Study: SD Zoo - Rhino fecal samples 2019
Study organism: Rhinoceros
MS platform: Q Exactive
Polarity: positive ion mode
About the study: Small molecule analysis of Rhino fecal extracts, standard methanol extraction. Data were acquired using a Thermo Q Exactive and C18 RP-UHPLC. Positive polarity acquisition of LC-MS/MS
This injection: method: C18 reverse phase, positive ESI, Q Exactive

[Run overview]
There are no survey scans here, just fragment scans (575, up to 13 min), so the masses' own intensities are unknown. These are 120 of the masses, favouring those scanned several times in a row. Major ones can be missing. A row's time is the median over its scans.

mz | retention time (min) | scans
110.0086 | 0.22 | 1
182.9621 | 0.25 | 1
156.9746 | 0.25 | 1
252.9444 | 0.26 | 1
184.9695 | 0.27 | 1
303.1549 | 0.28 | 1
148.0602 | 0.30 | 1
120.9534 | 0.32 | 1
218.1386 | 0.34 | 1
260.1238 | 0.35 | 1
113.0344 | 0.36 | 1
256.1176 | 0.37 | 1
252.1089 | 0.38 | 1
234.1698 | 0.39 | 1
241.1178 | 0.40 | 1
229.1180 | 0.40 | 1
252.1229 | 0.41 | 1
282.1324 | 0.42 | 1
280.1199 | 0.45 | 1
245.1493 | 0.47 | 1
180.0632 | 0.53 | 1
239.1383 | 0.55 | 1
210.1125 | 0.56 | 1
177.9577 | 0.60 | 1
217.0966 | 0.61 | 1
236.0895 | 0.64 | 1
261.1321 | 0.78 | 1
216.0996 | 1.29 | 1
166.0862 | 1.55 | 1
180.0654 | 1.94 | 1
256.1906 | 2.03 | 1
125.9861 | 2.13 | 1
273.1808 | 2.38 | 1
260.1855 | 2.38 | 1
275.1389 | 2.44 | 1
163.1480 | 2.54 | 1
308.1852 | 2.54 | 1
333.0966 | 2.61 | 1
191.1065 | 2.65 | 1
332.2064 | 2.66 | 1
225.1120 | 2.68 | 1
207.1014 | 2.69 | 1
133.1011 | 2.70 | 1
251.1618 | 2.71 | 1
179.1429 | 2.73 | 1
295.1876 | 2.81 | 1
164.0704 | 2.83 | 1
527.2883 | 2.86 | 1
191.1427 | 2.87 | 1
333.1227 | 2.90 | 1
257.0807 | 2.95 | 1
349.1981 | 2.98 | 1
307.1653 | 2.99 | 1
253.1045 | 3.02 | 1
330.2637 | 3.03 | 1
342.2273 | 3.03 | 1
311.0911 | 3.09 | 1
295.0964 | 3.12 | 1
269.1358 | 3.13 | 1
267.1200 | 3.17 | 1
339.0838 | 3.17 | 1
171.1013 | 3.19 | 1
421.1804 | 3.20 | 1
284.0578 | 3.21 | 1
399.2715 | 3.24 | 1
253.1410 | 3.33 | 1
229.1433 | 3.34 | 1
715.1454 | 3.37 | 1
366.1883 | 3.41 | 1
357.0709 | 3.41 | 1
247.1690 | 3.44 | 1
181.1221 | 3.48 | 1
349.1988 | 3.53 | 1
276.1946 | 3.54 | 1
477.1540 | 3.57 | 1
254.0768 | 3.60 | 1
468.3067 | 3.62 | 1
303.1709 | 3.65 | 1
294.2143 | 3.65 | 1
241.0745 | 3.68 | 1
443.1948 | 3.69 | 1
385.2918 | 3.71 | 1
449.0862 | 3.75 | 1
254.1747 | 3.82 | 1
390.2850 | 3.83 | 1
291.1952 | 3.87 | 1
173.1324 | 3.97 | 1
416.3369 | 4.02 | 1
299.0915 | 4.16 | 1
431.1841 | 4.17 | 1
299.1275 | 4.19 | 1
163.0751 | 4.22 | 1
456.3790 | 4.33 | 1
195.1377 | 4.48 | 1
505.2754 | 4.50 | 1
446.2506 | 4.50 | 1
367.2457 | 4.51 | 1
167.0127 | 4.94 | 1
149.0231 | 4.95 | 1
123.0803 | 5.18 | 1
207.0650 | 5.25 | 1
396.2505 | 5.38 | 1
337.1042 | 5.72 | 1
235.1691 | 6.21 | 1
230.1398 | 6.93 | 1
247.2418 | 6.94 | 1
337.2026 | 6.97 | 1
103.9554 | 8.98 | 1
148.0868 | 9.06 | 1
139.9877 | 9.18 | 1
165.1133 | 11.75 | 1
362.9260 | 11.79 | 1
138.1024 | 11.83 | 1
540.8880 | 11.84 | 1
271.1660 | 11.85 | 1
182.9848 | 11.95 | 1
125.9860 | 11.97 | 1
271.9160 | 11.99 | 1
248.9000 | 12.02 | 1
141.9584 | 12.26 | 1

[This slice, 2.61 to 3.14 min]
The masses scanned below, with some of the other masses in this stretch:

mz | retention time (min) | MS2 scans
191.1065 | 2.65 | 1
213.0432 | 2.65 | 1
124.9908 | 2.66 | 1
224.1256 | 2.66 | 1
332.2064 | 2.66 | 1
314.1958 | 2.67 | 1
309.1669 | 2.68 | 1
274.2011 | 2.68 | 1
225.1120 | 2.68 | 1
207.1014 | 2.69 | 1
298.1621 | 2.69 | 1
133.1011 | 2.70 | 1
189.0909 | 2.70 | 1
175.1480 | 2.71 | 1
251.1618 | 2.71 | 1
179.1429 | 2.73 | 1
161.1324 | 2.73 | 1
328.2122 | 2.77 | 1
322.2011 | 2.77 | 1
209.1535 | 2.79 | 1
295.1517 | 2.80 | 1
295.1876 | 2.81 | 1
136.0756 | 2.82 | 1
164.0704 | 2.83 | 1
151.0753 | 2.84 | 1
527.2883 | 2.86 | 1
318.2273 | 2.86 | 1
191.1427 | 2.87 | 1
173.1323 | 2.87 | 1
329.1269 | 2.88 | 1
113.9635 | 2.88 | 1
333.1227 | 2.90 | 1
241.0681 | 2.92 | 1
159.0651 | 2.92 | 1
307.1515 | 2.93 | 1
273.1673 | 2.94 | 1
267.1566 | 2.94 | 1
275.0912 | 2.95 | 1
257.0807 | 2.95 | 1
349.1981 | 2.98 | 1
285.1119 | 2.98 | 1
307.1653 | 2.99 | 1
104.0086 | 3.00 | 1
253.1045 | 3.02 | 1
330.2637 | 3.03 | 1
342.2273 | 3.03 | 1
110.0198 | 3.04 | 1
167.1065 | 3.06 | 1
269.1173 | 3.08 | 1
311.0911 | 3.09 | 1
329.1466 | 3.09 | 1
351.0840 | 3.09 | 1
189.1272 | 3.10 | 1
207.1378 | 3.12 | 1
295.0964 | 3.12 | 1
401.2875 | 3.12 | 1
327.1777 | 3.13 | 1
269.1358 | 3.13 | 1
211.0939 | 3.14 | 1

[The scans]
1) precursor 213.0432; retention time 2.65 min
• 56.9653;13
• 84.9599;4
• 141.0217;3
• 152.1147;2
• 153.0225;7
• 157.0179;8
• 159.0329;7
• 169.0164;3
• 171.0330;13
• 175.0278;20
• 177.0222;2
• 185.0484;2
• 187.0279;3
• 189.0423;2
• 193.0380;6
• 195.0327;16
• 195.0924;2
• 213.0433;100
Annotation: Likely calcium adduct ion: CaC8H13O4+. (p = 0.94)

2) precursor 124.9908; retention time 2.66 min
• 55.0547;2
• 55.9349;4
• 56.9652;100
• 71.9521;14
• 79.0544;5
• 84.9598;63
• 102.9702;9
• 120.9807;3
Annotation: Likely inorganic or metal-containing ion. (p = 0.80)

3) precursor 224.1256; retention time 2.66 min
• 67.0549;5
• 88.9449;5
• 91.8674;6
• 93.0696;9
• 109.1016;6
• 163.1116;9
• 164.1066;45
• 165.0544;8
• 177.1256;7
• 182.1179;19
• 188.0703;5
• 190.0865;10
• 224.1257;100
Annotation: Fragments with one fitting formula: 109.1016 C8H13+. Formula: undetermined. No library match.

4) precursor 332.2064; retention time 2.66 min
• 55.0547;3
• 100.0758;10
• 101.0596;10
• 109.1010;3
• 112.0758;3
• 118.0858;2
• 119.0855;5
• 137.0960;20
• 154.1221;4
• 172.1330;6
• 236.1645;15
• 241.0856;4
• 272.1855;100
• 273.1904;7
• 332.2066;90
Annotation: Likely formula C16H29NO6 ([M+H]+, ion C16H30NO6+). (p = 0.78).
Peaks: 332.2066 = C16H30NO6+ (precursor); 272.1855 = C14H26NO4+; 236.1645 = C14H22NO2+; 172.1330 = C9H18NO2+; 137.0960 = C9H13O+; 119.0855 = C9H11+; 101.0596 = C5H9O2+; 100.0758 = C5H10NO+

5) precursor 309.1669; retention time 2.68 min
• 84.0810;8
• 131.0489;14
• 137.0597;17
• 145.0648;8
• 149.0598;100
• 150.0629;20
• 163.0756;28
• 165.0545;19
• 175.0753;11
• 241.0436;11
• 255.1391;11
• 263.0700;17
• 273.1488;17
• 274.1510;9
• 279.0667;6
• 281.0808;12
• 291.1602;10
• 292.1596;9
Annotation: Fragments with one fitting formula: 84.0810 C5H10N+. Formula: undetermined. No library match.

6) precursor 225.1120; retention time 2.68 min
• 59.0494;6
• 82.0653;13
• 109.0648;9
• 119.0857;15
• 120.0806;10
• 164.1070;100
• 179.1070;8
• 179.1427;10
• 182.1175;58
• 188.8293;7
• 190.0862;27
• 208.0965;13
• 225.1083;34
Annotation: Fragments with one fitting formula: 164.1070 C10H14NO+, 120.0806 C8H10N+, 119.0857 C9H11+, 109.0648 C7H9O+, 82.0653 C5H8N+, 59.0494 C3H7O+. Formula: undetermined. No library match.

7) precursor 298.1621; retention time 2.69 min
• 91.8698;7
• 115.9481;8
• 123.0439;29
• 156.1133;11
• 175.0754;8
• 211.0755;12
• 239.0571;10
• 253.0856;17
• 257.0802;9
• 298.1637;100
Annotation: Fragments with one fitting formula: 156.1133 C7H14N3O+. Formula: undetermined. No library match.

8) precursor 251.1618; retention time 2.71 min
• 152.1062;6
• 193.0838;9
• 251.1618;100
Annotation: Best ion formula, uncertain: C13H24NaO3+. This scan alone may not settle the call. (p = 0.90).
Chance of each structure for C13H24O3 [M+Na]+: menthyl lactate, CC1CCC(C(C)C)C(OC(=O)C(C)O)C1 (0.26); not listed (0.74)
Peaks: 251.1618 = C13H24NaO3+ (precursor); 193.0838 = C9H14NaO3+

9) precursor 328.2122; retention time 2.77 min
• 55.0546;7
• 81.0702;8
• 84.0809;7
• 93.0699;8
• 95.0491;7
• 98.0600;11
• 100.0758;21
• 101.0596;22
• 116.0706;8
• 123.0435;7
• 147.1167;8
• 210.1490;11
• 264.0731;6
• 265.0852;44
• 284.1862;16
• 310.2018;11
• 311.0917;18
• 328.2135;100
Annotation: Best ion formula, uncertain: C17H30NO5+. (p = 0.51).
Peaks: 328.2135 = C17H30NO5+ (precursor); 310.2018 = C17H28NO4+; 284.1862 = C15H26NO4+; 210.1490 = C12H20NO2+; 147.1167 = C11H15+; 123.0435 = C7H7O2+; 116.0706 = C5H10NO2+; 101.0596 = C5H9O2+; 100.0758 = C5H10NO+; 98.0600 = C5H8NO+; 95.0491 = C6H7O+; 93.0699 = C7H9+; 84.0809 = C5H10N+; 81.0702 = C6H9+; 55.0546 = C4H7+

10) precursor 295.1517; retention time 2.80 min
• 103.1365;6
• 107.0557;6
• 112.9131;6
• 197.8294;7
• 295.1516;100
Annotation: Best ion formula, uncertain: C14H24NaO5+. This scan alone may not settle the call.

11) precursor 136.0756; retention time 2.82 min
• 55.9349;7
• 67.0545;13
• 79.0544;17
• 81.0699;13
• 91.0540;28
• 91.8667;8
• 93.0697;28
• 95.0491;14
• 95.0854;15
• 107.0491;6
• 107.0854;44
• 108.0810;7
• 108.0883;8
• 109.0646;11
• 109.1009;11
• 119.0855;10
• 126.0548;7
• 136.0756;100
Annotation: Composition C8H10NO+; not identified further. (p = 1.00).
Peaks: 136.0756 = C8H10NO+ (precursor); 109.0646 = C7H9O+; 108.0810 = C7H10N+; 107.0491 = C7H7O+; 95.0491 = C6H7O+; 93.0697 = C7H9+; 91.0540 = C7H7+; 81.0699 = C6H9+; 79.0544 = C6H7+; 67.0545 = C5H7+

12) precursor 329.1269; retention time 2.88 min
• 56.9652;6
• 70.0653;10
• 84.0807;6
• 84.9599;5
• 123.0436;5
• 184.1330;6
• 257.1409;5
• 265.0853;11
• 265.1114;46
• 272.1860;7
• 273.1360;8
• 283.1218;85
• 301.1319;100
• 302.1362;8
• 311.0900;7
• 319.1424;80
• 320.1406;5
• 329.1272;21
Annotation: Losses from the precursor: CO to 301.1319, CH2O2 to 283.1218, CH2O2 + H2O to 265.1114. Fragments with one fitting formula: 123.0436 C7H7O2+, 84.0807 C5H10N+, 70.0653 C4H8N+. Formula: undetermined. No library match.

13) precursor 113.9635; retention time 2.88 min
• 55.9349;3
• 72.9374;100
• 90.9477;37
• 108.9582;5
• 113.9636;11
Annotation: Likely iron adduct ion: FeC2H4NO+. (p = 0.97)

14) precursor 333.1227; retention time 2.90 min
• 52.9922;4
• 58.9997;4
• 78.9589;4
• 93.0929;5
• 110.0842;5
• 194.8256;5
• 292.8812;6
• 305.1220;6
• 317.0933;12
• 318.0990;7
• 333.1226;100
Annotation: Composition C20H17N2O3+; not identified further. This scan alone may not settle the call.

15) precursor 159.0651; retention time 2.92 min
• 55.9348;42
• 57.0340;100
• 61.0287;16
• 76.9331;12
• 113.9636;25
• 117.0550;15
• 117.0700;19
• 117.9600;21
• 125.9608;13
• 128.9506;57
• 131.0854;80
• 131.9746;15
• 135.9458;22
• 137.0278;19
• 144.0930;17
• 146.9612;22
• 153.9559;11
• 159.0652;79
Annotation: Best ion formula, uncertain: C7H11O4+. May be an in-source fragment.

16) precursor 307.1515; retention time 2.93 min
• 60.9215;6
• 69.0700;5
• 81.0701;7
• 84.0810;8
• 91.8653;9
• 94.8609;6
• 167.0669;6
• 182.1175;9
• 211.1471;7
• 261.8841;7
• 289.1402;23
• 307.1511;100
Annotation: Losses from the precursor: H2O to 289.1402. Fragments with one fitting formula: 84.0810 C5H10N+, 81.0701 C6H9+, 69.0700 C5H9+. Formula: undetermined. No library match.

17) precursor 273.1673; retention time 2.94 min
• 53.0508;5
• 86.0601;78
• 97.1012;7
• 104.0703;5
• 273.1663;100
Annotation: Composition C12H26NaO5+; not identified further. This ion alone may not settle the call.

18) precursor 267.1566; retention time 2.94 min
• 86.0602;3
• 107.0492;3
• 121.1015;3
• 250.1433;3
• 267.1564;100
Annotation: Composition C13H24NaO4+; not identified further. This ion alone may not settle the call.

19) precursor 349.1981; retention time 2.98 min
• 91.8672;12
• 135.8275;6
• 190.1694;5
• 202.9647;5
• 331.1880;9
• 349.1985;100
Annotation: Best ion formula, uncertain: C18H30NaO5+. This scan alone may not settle the call.

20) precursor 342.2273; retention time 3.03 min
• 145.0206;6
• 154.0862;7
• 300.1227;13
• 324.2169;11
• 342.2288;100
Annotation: Best ion formula, uncertain: C18H32NO5+. This scan alone may not settle the call.

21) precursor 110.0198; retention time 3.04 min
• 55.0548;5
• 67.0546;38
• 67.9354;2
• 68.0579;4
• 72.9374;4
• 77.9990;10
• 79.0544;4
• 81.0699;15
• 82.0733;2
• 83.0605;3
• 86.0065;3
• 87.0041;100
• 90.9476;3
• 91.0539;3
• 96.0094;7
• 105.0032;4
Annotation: Likely inorganic or metal-containing ion. This scan alone may not settle the call. (p = 0.90)

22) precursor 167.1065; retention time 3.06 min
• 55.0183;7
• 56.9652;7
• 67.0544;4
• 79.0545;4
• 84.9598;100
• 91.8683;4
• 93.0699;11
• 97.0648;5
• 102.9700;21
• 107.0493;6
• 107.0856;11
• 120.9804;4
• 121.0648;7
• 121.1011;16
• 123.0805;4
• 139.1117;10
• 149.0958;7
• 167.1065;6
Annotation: Composition C10H15O2+; not identified further. Much of the strong signal is not assigned to this ion.

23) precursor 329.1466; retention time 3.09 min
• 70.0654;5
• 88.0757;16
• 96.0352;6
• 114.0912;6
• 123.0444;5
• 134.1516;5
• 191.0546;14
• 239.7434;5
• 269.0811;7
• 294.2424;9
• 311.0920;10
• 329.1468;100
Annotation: Likely formula C16H22N2O4 ([M+Na]+, ion C16H22N2NaO4+). (p = 0.73).
Chance of each structure for C16H22N2O4 [M+Na]+: inproquone, CCCOC1=C(N2CC2)C(=O)C(OCCC)=C(N2CC2)C1=O (0.33); not listed (0.67)
Peaks: 329.1468 = C16H22N2NaO4+ (precursor); 191.0546 = C8H10NNaO3+•; 123.0444 = C7H7O2+; 114.0912 = C6H12NO+; 88.0757 = C4H10NO+; 70.0654 = C4H8N+

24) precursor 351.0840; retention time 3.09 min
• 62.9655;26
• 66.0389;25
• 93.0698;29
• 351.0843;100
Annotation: Best ion formula, uncertain: C18H16NaO6+. This scan alone may not settle the call.

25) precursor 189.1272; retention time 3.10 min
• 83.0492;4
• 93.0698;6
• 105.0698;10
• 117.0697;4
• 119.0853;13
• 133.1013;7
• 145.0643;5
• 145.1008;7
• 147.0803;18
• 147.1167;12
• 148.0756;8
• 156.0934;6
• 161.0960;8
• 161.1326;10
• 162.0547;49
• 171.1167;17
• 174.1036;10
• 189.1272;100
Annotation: Composition C13H17O+; not identified further. (p = 0.99).
Peaks: 189.1272 = C13H17O+ (precursor); 174.1036 = C12H14O+•; 171.1167 = C13H15+; 161.1326 = C12H17+; 161.0960 = C11H13O+; 156.0934 = C12H12+•; 147.1167 = C11H15+; 147.0803 = C10H11O+; 145.1008 = C11H13+; 145.0643 = C10H9O+; 133.1013 = C10H13+; 119.0853 = C9H11+; 117.0697 = C9H9+; 105.0698 = C8H9+; 93.0698 = C7H9+; 83.0492 = C5H7O+

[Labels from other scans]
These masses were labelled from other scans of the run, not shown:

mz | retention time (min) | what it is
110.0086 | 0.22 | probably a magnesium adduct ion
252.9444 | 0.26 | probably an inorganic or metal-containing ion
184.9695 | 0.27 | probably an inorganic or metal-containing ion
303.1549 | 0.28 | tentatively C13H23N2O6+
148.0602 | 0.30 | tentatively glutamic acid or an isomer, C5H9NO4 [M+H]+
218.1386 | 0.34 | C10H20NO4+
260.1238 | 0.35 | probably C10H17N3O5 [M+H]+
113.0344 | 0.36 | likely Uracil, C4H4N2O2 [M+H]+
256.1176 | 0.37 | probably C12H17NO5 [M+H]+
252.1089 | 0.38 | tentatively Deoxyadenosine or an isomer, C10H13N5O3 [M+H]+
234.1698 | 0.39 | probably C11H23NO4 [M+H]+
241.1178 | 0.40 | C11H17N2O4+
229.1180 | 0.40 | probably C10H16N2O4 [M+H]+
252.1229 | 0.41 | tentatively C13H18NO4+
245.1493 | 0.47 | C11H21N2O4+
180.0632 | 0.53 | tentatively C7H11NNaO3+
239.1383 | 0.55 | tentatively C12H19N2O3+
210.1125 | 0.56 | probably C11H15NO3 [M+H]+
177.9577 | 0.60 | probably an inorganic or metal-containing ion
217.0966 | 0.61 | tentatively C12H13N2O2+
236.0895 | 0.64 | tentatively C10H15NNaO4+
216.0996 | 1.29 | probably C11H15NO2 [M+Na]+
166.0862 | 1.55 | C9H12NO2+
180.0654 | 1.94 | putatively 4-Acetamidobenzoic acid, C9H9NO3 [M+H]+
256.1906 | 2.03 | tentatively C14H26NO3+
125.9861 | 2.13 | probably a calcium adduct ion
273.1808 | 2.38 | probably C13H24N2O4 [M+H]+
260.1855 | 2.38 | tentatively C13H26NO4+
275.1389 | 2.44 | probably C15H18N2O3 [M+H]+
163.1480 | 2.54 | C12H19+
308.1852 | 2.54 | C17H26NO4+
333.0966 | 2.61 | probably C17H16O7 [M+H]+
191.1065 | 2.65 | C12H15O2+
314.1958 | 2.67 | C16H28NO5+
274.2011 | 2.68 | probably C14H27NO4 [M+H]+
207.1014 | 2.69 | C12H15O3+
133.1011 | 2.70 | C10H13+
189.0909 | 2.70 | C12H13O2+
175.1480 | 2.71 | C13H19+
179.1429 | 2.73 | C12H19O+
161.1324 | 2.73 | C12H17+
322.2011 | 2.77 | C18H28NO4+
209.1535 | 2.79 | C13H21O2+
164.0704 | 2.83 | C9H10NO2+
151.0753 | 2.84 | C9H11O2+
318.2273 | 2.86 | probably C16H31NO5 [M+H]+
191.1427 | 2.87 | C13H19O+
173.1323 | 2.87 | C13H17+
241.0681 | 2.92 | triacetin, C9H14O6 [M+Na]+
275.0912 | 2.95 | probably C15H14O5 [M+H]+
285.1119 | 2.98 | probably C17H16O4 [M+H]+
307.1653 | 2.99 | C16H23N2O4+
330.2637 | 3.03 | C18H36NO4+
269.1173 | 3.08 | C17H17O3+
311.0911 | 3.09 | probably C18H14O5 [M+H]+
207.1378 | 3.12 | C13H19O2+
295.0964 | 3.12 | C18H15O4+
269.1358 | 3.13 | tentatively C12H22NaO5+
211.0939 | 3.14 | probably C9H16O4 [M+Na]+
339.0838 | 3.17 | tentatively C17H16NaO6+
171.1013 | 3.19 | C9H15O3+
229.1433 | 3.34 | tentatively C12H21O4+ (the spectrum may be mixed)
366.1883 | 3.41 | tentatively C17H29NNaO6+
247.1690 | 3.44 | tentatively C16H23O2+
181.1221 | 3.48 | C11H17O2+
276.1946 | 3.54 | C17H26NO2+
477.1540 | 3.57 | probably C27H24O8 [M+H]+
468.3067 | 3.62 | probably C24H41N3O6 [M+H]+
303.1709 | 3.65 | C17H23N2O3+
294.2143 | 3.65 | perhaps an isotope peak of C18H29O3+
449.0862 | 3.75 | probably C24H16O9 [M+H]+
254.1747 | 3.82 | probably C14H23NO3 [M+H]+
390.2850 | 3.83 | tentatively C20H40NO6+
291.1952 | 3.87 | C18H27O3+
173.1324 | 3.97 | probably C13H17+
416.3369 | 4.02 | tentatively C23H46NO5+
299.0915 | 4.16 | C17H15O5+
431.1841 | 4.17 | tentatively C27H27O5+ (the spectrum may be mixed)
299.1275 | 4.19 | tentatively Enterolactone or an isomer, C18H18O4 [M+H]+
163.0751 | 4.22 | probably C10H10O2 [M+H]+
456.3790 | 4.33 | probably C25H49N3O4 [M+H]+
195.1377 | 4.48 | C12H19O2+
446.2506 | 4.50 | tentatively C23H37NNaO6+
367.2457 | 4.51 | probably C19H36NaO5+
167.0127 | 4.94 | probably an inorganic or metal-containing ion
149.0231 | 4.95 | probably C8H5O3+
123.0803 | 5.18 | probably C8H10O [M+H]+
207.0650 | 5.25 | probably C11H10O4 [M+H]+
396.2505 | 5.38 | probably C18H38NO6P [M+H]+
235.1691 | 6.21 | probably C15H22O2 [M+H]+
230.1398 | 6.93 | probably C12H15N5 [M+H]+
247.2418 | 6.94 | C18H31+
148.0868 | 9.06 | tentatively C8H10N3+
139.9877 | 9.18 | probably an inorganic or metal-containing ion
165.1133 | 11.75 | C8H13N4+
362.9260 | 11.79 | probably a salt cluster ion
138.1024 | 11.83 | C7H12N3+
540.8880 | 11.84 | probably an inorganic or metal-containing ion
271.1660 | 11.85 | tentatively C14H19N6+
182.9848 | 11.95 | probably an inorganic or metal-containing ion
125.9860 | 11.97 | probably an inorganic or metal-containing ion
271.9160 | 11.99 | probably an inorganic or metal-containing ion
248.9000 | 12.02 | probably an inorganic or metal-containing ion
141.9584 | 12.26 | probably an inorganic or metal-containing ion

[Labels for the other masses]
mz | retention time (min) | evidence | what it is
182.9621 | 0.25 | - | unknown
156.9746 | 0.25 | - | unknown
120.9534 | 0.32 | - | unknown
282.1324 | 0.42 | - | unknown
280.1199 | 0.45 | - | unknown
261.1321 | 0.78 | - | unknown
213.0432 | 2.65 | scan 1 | probably a calcium adduct ion
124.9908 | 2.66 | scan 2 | probably an inorganic or metal-containing ion
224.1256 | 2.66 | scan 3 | unknown
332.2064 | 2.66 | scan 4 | probably C16H29NO6 [M+H]+
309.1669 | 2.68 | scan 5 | unknown
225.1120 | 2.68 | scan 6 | unknown
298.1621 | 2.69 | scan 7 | unknown
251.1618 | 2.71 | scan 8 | tentatively C13H24NaO3+
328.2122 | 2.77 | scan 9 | tentatively C17H30NO5+
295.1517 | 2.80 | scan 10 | tentatively C14H24NaO5+
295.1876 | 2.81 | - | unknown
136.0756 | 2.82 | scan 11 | C8H10NO+
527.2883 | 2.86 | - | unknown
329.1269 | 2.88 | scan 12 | unknown
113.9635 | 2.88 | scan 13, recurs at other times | probably an iron adduct ion (perhaps background, or a peak's tail)
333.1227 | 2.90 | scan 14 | probably C20H17N2O3+
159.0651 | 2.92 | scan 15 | tentatively C7H11O4+
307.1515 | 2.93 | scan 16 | unknown
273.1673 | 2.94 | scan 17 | probably C12H26NaO5+
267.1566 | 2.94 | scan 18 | probably C13H24NaO4+
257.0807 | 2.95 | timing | probably [M+H-H2O]+ of the molecule that gives 275.0912 (C15H14O5)
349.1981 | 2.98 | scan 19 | tentatively C18H30NaO5+
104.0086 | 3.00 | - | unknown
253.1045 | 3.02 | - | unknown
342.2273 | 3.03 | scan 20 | tentatively C18H32NO5+
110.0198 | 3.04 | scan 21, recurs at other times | probably an inorganic or metal-containing ion (perhaps background, or a peak's tail)
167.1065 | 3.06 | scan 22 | probably C10H15O2+ (the spectrum may be mixed)
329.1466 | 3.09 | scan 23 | probably C16H22N2O4 [M+Na]+
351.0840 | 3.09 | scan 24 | tentatively C18H16NaO6+
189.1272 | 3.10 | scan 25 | C13H17O+
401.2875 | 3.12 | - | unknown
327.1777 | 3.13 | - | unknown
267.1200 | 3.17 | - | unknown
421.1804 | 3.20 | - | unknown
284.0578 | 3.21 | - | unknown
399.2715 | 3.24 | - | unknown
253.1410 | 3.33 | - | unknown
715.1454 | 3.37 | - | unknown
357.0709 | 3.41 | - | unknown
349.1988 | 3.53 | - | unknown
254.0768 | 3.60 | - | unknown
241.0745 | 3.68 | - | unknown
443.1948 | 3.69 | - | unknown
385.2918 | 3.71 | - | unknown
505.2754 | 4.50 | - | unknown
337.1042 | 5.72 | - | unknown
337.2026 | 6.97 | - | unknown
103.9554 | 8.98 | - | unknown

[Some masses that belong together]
- At 2.95 min, 2 masses probably come from one molecule, C15H14O5: 275.0912 [M+H]+ and 257.0807 [M+H-H2O]+.